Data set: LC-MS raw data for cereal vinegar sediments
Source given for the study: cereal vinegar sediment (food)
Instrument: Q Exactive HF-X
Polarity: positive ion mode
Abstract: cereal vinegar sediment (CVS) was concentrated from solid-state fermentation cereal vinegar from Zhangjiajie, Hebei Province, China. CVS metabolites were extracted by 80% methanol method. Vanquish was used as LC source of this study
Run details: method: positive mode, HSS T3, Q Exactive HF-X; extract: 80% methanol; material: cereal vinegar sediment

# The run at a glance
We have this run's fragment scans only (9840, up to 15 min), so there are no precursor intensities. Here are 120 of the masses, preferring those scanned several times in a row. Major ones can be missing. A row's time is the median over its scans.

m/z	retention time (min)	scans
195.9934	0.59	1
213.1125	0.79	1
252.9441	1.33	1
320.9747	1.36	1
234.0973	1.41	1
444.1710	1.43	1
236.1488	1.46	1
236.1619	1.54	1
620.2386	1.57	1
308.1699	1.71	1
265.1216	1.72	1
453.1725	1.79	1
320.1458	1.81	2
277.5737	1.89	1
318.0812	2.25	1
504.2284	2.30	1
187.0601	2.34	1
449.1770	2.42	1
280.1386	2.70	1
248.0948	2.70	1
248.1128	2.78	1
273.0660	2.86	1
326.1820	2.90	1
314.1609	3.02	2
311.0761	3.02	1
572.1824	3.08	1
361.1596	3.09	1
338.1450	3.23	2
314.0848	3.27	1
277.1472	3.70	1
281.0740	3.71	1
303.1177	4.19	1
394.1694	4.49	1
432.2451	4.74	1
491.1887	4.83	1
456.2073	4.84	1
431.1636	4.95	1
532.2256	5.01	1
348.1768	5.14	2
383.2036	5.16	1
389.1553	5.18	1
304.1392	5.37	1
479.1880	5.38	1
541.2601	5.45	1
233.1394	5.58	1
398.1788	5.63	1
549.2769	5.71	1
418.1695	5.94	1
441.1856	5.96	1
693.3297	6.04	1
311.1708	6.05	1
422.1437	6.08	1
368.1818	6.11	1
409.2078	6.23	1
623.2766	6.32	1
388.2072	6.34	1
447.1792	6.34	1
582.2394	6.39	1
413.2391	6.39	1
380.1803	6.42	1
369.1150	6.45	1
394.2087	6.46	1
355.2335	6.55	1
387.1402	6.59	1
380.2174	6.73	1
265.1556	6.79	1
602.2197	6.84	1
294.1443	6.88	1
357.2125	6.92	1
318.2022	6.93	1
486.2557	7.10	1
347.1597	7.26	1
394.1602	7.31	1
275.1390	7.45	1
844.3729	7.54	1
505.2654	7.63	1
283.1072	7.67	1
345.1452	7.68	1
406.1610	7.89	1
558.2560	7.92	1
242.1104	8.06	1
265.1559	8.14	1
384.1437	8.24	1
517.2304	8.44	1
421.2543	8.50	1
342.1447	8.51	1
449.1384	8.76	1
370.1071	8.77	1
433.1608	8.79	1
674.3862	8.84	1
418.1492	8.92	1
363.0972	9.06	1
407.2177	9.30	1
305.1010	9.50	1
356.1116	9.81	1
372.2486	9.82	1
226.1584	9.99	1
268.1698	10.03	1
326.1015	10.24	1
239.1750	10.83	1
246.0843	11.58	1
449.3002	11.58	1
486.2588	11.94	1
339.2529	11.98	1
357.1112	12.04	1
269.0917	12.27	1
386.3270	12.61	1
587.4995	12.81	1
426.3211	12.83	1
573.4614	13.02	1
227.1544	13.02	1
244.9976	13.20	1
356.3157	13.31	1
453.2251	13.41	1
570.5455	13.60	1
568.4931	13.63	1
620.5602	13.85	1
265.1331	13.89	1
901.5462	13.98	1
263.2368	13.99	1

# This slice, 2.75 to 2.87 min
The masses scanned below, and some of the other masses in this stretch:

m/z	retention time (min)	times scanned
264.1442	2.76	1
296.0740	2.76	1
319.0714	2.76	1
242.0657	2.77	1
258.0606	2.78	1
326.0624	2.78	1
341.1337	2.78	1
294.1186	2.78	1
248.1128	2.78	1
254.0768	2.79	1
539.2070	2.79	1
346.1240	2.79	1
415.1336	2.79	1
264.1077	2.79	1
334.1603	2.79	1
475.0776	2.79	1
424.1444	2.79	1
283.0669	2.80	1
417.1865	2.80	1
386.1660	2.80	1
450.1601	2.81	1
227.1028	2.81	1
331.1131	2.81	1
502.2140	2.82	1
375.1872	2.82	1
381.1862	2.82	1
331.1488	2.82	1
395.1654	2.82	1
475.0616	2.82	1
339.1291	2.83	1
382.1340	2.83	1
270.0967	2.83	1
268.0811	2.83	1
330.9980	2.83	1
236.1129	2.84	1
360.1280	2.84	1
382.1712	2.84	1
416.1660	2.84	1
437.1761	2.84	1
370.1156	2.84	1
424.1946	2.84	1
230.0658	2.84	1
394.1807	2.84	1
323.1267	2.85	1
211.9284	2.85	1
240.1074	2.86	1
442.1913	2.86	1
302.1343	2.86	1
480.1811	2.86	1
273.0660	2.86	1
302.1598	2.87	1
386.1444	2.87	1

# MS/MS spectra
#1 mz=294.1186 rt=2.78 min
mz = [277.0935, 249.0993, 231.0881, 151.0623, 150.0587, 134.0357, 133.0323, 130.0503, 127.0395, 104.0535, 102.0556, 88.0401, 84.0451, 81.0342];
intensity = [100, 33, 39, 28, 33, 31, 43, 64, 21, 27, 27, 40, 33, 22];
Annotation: Mass differences fit NH3 to 277.0935, CH3NO to 249.0993. Fragments with one fitting formula: 151.0623 C6H7N4O+, 130.0503 C5H8NO3+, 127.0395 C6H7O3+, 102.0556 C4H8NO2+, 88.0401 C3H6NO2+, 84.0451 C4H6NO+, 81.0342 C5H5O+. Ranked ion formulas (unconfirmed): C12H24NO3S2+ 0.14. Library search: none.

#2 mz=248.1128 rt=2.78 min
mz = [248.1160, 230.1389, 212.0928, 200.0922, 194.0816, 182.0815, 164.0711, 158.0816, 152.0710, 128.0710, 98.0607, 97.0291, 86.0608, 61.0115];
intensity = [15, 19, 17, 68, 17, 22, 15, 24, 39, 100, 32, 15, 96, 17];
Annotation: Composition C10H18NO6+; not identified further.
Peak assignments:
  86.0608 = C4H8NO+
  97.0291 = C5H5O2+
  98.0607 = C5H8NO+
  128.0710 = C6H10NO2+
  152.0710 = C8H10NO2+
  158.0816 = C7H12NO3+ (loss of C3H6O3)
  164.0711 = C9H10NO2+
  182.0815 = C9H12NO3+
  194.0816 = C10H12NO3+ (loss of 3 H2O)
  200.0922 = C9H14NO4+ (loss of CH4O2)
  212.0928 = C10H14NO4+ (loss of 2 H2O)
  248.1160 = C10H18NO6+ precursor

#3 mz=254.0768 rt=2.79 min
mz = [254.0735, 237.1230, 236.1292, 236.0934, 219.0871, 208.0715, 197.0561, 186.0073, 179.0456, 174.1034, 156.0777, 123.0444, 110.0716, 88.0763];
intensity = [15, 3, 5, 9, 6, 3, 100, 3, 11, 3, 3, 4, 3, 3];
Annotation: Mass differences fit C2H5NO2 to 179.0456. Ranked ion formulas (unconfirmed): C10H12N3O5+ 0.89. Top candidate: [M+H]+ of C10H11N3O5. Assuming C10H12N3O5+: peaks explained: 197.0561 C8H9N2O4+, 179.0456 C8H7N2O3+. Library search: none.

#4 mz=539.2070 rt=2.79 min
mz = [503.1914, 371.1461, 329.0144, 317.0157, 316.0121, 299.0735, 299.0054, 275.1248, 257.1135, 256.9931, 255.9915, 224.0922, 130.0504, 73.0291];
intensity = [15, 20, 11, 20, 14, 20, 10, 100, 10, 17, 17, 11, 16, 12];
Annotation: Fragments with one fitting formula: 130.0504 C5H8NO3+, 73.0291 C3H5O2+. No formula scored well. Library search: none.

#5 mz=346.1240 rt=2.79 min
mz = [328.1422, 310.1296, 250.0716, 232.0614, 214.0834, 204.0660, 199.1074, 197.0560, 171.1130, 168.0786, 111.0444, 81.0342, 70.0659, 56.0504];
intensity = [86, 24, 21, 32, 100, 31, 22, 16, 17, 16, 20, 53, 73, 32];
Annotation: Best ion formula, uncertain: C13H20N3O8+.
Peak assignments:
  56.0504 = C3H6N+
  70.0659 = C4H8N+
  81.0342 = C5H5O+
  111.0444 = C6H7O2+
  168.0786 = C9H12O3+•
  171.1130 = C8H15N2O2+
  197.0560 = C8H9N2O4+
  204.0660 = C11H10NO3+
  214.0834 = C8H12N3O4+
  232.0614 = C12H10NO4+
  250.0716 = C12H12NO5+
Structure candidates for C13H19N3O8 [M+H]+, most likely first:
  3-(3-amino-3-carboxypropyl)uridine, NC(CCn1c(=O)ccn(C2OC(CO)C(O)C2O)c1=O)C(=O)O: 0.12
  something else: 0.88

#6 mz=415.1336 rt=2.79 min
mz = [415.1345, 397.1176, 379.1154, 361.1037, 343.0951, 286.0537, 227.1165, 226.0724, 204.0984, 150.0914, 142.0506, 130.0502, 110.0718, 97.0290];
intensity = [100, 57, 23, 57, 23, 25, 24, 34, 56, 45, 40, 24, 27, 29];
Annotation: Mass differences fit 2 H2O to 379.1154, 3 H2O to 361.1037. Fragments with one fitting formula: 142.0506 C6H8NO3+, 130.0502 C5H8NO3+, 110.0718 C5H8N3+, 97.0290 C5H5O2+. No formula scored well. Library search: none.

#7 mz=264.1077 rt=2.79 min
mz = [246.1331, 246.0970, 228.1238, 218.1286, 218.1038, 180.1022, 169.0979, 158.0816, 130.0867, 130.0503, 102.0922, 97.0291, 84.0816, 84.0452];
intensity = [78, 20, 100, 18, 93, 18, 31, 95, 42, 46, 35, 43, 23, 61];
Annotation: Likely formula C10H17NO7 ([M+H]+, ion C10H18NO7+).
Peak assignments:
  84.0452 = C4H6NO+
  84.0816 = C5H10N+
  97.0291 = C5H5O2+
  102.0922 = C5H12NO+
  130.0503 = C5H8NO3+
  130.0867 = C6H12NO2+
  158.0816 = C7H12NO3+
  218.1038 = C9H16NO5+ (loss of CH2O2)

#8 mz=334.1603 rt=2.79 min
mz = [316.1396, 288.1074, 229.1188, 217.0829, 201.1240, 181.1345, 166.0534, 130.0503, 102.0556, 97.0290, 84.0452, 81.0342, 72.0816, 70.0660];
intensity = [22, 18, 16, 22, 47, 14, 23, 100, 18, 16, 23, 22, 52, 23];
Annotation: Likely formula C13H23N3O7 ([M+H]+, ion C13H24N3O7+).
Peak assignments:
  70.0660 = C4H8N+
  72.0816 = C4H10N+
  81.0342 = C5H5O+
  84.0452 = C4H6NO+
  97.0290 = C5H5O2+
  102.0556 = C4H8NO2+
  130.0503 = C5H8NO3+
  166.0534 = C11H6N2+•
  181.1345 = C10H17N2O+
  201.1240 = C9H17N2O3+
  217.0829 = C8H13N2O5+
  229.1188 = C10H17N2O4+

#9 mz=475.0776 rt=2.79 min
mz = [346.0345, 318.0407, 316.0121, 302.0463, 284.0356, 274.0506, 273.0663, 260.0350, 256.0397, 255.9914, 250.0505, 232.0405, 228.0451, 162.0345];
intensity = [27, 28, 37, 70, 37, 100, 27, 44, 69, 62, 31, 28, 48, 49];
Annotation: Probably not a sample metabolite as such: iron adduct ion, FeC17H25NO11+.

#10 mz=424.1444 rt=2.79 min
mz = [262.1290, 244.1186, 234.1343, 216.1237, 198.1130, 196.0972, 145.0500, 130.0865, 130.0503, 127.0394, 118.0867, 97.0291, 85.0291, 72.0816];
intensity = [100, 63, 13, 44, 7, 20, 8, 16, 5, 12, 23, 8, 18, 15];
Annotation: Formula only (level 4): ion C16H26NO12+; adduct uncertain.
Peak assignments:
  85.0291 = C4H5O2+
  97.0291 = C5H5O2+
  127.0394 = C6H7O3+
  145.0500 = C6H9O4+
  196.0972 = C10H14NO3+
  198.1130 = C10H16NO3+
  216.1237 = C10H18NO4+
  234.1343 = C10H20NO5+
  244.1186 = C11H18NO5+
  262.1290 = C11H20NO6+

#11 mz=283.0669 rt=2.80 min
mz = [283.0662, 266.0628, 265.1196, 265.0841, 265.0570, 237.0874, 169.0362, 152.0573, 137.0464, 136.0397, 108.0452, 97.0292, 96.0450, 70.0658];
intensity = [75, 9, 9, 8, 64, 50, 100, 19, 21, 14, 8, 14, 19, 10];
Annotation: Probably not a sample metabolite as such: calcium adduct ion, CaC10H17N3O2S+.

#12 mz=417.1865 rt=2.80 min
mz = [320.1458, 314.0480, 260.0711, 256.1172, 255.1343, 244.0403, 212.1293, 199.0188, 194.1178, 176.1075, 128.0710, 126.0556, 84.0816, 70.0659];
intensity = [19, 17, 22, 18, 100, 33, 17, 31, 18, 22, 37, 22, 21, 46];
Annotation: Mass differences fit C6H10O5 to 255.1343. Fragments with one fitting formula: 128.0710 C6H10NO2+, 126.0556 C6H8NO2+, 84.0816 C5H10N+, 70.0659 C4H8N+. Ranked ion formulas (unconfirmed): C18H29N2O9+ 0.34. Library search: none.

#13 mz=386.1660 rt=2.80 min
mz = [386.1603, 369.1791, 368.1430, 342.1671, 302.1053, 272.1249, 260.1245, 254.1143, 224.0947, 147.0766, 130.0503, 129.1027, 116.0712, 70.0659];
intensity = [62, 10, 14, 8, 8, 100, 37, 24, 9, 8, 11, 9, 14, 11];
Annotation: Fragments with one fitting formula: 147.0766 C5H11N2O3+, 130.0503 C5H8NO3+, 129.1027 C6H13N2O+, 116.0712 C5H10NO2+, 70.0659 C4H8N+. No formula scored well. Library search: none.

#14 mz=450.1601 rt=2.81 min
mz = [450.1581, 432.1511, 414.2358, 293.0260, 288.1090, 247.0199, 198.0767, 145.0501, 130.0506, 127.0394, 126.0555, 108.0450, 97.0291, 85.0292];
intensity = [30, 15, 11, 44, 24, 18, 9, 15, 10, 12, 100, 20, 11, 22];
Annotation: Best ion formula, uncertain: C18H28NO12+. A better scan would help confirm this.
Peak assignments:
  85.0292 = C4H5O2+
  97.0291 = C5H5O2+
  108.0450 = C6H6NO+
  126.0555 = C6H8NO2+
  127.0394 = C6H7O3+
  130.0506 = C5H8NO3+
  145.0501 = C6H9O4+
  198.0767 = C9H12NO4+
  288.1090 = C12H18NO7+
  432.1511 = C18H26NO11+ (loss of H2O)
  450.1581 = C18H28NO12+ precursor

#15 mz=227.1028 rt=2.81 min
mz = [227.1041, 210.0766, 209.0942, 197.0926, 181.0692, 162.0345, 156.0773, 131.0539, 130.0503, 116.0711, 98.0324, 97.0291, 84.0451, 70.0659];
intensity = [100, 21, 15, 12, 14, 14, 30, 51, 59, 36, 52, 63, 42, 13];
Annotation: Likely formula C10H14N2O4 ([M+H]+, ion C10H15N2O4+). Likely class: Carboxylic acids and derivatives.
Peak assignments:
  70.0659 = C4H8N+
  84.0451 = C4H6NO+
  97.0291 = C5H5O2+
  116.0711 = C5H10NO2+
  130.0503 = C5H8NO3+ (loss of C5H7NO)
  197.0926 = C9H13N2O3+ (loss of CH2O)
  210.0766 = C10H12NO4+ (loss of NH3)
  227.1041 = C10H15N2O4+ precursor

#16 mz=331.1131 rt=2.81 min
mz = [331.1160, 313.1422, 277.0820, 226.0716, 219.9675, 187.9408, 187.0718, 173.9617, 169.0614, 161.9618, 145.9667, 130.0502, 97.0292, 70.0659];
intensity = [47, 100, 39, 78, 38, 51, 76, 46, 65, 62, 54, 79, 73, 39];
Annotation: Best ion formula, uncertain: C13H19N2O8+.
Peak assignments:
  70.0659 = C4H8N+
  97.0292 = C5H5O2+
  130.0502 = C5H8NO3+
  169.0614 = C7H9N2O3+
  187.0718 = C7H11N2O4+
  226.0716 = C10H12NO5+
  331.1160 = C13H19N2O8+ precursor

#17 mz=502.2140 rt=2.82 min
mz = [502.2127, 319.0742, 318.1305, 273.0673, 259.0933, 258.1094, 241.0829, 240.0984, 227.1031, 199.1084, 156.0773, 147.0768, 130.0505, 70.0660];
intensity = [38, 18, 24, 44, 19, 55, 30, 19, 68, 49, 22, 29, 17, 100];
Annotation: Likely formula C20H31N5O10 ([M+H]+, ion C20H32N5O10+).
Peak assignments:
  70.0660 = C4H8N+
  130.0505 = C5H8NO3+
  147.0768 = C5H11N2O3+
  156.0773 = C6H10N3O2+
  199.1084 = C9H15N2O3+
  227.1031 = C10H15N2O4+
  240.0984 = C10H14N3O4+
  241.0829 = C10H13N2O5+
  258.1094 = C10H16N3O5+
  259.0933 = C10H15N2O6+
  273.0673 = C17H9N2O2+
  318.1305 = C12H20N3O7+
  502.2127 = C20H32N5O10+ precursor

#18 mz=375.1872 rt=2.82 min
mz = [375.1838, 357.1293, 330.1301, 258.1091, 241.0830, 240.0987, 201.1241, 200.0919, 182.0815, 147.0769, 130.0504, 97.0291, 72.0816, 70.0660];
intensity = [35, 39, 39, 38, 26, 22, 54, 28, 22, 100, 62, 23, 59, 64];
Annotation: Tentatively Val-Gln-Glu, CC(C)C(N)C(=O)NC(CCC(N)=O)C(=O)NC(CCC(=O)O)C(=O)O or a related isomer (C15H26N4O7, [M+H]+).
Peak assignments:
  70.0660 = C4H8N+
  72.0816 = C4H10N+
  97.0291 = C5H5O2+
  130.0504 = C5H8NO3+
  147.0769 = C5H11N2O3+
  182.0815 = C9H12NO3+
  200.0919 = C9H14NO4+
  201.1241 = C9H17N2O3+
  240.0987 = C10H14N3O4+
  241.0830 = C10H13N2O5+
  258.1091 = C10H16N3O5+
  330.1301 = C13H20N3O7+ (loss of C2H7N)

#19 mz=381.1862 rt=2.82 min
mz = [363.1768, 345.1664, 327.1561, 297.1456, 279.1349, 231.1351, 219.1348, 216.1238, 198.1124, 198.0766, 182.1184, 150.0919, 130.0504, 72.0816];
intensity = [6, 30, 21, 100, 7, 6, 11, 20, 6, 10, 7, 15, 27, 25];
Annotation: Likely formula C15H28N2O9 ([M+H]+, ion C15H29N2O9+). Likely class: Carboxylic acids and derivatives.
Peak assignments:
  72.0816 = C4H10N+
  130.0504 = C5H8NO3+
  150.0919 = C9H12NO+
  182.1184 = C10H16NO2+
  198.0766 = C9H12NO4+
  198.1124 = C10H16NO3+
  216.1238 = C10H18NO4+
  219.1348 = C9H19N2O4+
  231.1351 = C10H19N2O4+
  279.1349 = C14H19N2O4+
  297.1456 = C14H21N2O5+
  327.1561 = C15H23N2O6+ (loss of 3 H2O)
  345.1664 = C15H25N2O7+ (loss of 2 H2O)
  363.1768 = C15H27N2O8+ (loss of H2O)

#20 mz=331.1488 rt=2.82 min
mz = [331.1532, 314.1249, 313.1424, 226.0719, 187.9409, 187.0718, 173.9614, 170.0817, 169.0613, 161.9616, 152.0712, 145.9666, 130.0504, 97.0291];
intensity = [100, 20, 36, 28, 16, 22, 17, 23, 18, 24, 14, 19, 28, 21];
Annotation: Mass differences fit NH3 to 314.1249. Fragments with one fitting formula: 170.0817 C8H12NO3+, 169.0613 C7H9N2O3+, 152.0712 C8H10NO2+, 130.0504 C5H8NO3+, 97.0291 C5H5O2+. No formula scored well. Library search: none.

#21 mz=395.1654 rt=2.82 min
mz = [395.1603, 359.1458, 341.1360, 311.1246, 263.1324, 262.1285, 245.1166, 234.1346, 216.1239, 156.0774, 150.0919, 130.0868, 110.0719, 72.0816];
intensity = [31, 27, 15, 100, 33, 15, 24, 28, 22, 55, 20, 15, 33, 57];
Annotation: Likely formula C15H26N2O10 ([M+H]+, ion C15H27N2O10+).
Peak assignments:
  72.0816 = C4H10N+
  130.0868 = C6H12NO2+
  150.0919 = C9H12NO+
  216.1239 = C10H18NO4+
  234.1346 = C10H20NO5+
  311.1246 = C14H19N2O6+
  341.1360 = C15H21N2O7+ (loss of 3 H2O)
  359.1458 = C15H23N2O8+ (loss of 2 H2O)
Structure candidates for C15H26N2O10 [M+H]+, most likely first:
  CC(C)C(NCC1(O)OCC(O)C(O)C1O)C(=O)NC(CC(=O)O)C(=O)O: 0.14
  something else: 0.86

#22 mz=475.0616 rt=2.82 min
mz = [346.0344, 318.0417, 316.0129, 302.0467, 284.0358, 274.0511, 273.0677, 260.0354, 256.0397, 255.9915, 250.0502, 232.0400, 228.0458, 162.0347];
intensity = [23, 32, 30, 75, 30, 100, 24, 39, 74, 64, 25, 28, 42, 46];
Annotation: No formula scored well. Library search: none.

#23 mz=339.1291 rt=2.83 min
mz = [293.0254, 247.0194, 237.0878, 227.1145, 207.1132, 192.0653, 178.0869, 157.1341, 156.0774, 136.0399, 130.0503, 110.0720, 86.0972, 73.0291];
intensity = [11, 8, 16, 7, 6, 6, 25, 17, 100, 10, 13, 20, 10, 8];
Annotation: Fragments with one fitting formula: 157.1341 C8H17N2O+, 156.0774 C6H10N3O2+, 130.0503 C5H8NO3+, 110.0720 C5H8N3+, 86.0972 C5H12N+, 73.0291 C3H5O2+. Ranked ion formulas (unconfirmed): C14H19N4O6+ 0.16. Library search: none.

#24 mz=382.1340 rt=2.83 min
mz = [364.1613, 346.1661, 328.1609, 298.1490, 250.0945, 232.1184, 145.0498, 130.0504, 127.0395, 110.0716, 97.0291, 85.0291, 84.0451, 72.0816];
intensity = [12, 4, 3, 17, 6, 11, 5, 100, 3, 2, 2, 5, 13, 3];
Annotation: Fragments with one fitting formula: 130.0504 C5H8NO3+, 84.0451 C4H6NO+. No formula scored well. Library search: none.

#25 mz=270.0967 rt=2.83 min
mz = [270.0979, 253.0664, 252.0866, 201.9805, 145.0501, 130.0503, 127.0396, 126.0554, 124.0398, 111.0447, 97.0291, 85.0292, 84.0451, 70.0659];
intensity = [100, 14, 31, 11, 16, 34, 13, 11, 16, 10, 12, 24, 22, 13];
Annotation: Composition C12H16NO6+; not identified further.
Peak assignments:
  70.0659 = C4H8N+
  84.0451 = C4H6NO+
  85.0292 = C4H5O2+
  97.0291 = C5H5O2+
  111.0447 = C6H7O2+
  124.0398 = C6H6NO2+
  126.0554 = C6H8NO2+
  127.0396 = C6H7O3+
  130.0503 = C5H8NO3+
  145.0501 = C6H9O4+
  270.0979 = C12H16NO6+ precursor

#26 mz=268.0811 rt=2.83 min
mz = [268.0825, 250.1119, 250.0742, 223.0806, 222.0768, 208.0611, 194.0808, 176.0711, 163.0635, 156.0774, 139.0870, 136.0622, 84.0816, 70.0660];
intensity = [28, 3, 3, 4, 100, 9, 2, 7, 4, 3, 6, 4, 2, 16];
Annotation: Composition C12H14NO6+; not identified further.
Peak assignments:
  70.0660 = C4H8N+
  176.0711 = C10H10NO2+ (loss of C2H4O4)
  208.0611 = C10H10NO4+ (loss of C2H4O2)
  222.0768 = C11H12NO4+ (loss of CH2O2)
  268.0825 = C12H14NO6+ precursor

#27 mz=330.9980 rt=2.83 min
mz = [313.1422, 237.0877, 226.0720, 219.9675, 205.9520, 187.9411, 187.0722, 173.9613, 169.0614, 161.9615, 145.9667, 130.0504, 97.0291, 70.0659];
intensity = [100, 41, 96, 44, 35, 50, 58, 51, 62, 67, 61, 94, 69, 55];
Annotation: Fragments with one fitting formula: 130.0504 C5H8NO3+, 97.0291 C5H5O2+, 70.0659 C4H8N+. No formula scored well. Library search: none.

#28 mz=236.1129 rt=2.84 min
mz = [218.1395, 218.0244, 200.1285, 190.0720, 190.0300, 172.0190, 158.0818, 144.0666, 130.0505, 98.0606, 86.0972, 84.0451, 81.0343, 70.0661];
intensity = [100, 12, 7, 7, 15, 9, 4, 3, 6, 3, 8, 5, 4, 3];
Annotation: Best ion formula, uncertain: C9H18NO6+. Much of the strong signal is not assigned to this ion.

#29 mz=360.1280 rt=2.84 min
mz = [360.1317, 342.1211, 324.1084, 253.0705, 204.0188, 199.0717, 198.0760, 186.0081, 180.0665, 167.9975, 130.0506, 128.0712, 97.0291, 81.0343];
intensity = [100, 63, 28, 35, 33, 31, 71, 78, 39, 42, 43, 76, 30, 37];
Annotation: Mass differences fit 2 H2O to 324.1084, C6H10O5 to 198.0760, C6H12O6 to 180.0665. Fragments with one fitting formula: 130.0506 C5H8NO3+, 128.0712 C6H10NO2+, 97.0291 C5H5O2+, 81.0343 C5H5O+. No formula scored well. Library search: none.

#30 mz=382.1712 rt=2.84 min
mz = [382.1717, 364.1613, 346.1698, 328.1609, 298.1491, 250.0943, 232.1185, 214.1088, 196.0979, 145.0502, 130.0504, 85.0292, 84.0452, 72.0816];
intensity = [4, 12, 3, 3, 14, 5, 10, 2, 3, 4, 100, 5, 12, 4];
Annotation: Likely formula C15H27NO10 ([M+H]+, ion C15H28NO10+).
Peak assignments:
  84.0452 = C4H6NO+
  85.0292 = C4H5O2+
  130.0504 = C5H8NO3+
  145.0502 = C6H9O4+
  232.1185 = C10H18NO5+
  250.0943 = C9H16NO7+
  364.1613 = C15H26NO9+ (loss of H2O)
  382.1717 = C15H28NO10+ precursor

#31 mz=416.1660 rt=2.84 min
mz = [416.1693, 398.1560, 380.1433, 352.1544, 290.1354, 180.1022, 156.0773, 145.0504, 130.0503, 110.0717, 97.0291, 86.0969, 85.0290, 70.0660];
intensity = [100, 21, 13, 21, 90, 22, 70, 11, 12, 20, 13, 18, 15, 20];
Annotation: Best ion formula, uncertain: C17H26N3O9+.
Peak assignments:
  70.0660 = C4H8N+
  85.0290 = C4H5O2+
  86.0969 = C5H12N+
  97.0291 = C5H5O2+
  110.0717 = C5H8N3+
  130.0503 = C5H8NO3+
  145.0504 = C6H9O4+
  156.0773 = C6H10N3O2+
  180.1022 = C10H14NO2+
  290.1354 = C11H20N3O6+
  416.1693 = C17H26N3O9+ precursor

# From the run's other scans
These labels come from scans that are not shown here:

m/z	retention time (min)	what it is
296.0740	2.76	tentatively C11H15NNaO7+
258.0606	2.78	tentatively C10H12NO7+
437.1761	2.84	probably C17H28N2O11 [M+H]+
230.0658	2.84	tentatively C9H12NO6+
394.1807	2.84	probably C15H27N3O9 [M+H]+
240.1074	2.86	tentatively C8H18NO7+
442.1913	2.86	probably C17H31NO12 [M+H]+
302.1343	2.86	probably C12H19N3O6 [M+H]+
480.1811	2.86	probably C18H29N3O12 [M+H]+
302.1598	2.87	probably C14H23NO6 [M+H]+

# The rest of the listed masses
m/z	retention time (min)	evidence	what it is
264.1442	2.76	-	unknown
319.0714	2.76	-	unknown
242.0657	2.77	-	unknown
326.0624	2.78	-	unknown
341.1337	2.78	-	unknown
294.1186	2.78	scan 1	unknown
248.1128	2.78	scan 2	C10H18NO6+
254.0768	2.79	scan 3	unknown
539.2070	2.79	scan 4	unknown
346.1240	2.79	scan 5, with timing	tentatively C13H20N3O8+, though it may just be [M+2Na-H]+ of the molecule that gives 302.1598 (C14H23NO6)
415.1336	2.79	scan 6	unknown
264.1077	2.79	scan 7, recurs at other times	probably C10H17NO7 [M+H]+ (perhaps background, or a peak's tail)
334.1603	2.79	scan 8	probably C13H23N3O7 [M+H]+
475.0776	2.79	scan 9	probably an iron adduct ion
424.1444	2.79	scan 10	C16H26NO12+
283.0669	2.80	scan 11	probably a calcium adduct ion
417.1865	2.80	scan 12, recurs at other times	unknown (perhaps background, or a peak's tail)
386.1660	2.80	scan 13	unknown
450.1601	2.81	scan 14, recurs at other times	tentatively C18H28NO12+ (perhaps background, or a peak's tail)
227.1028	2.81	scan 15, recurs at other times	probably C10H14N2O4 [M+H]+ (perhaps background, or a peak's tail)
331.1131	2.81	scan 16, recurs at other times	tentatively C13H19N2O8+ (perhaps background, or a peak's tail)
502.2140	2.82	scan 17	probably C20H31N5O10 [M+H]+
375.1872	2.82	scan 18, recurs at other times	tentatively Val-Gln-Glu or an isomer, C15H26N4O7 [M+H]+ (perhaps background, or a peak's tail)
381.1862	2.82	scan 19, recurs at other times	probably C15H28N2O9 [M+H]+ (perhaps background, or a peak's tail)
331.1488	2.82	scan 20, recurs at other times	unknown (perhaps background, or a peak's tail)
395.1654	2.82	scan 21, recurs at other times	probably C15H26N2O10 [M+H]+ (perhaps background, or a peak's tail)
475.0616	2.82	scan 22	unknown
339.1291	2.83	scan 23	unknown
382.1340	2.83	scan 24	unknown
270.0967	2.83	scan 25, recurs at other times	C12H16NO6+ (perhaps background, or a peak's tail)
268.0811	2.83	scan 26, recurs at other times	C12H14NO6+ (perhaps background, or a peak's tail)
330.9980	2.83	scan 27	unknown
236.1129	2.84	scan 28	tentatively C9H18NO6+ (the spectrum may be mixed)
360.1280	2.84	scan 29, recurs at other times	unknown (perhaps background, or a peak's tail)
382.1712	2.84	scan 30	probably C15H27NO10 [M+H]+
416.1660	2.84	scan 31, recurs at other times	tentatively C17H26N3O9+ (perhaps background, or a peak's tail)
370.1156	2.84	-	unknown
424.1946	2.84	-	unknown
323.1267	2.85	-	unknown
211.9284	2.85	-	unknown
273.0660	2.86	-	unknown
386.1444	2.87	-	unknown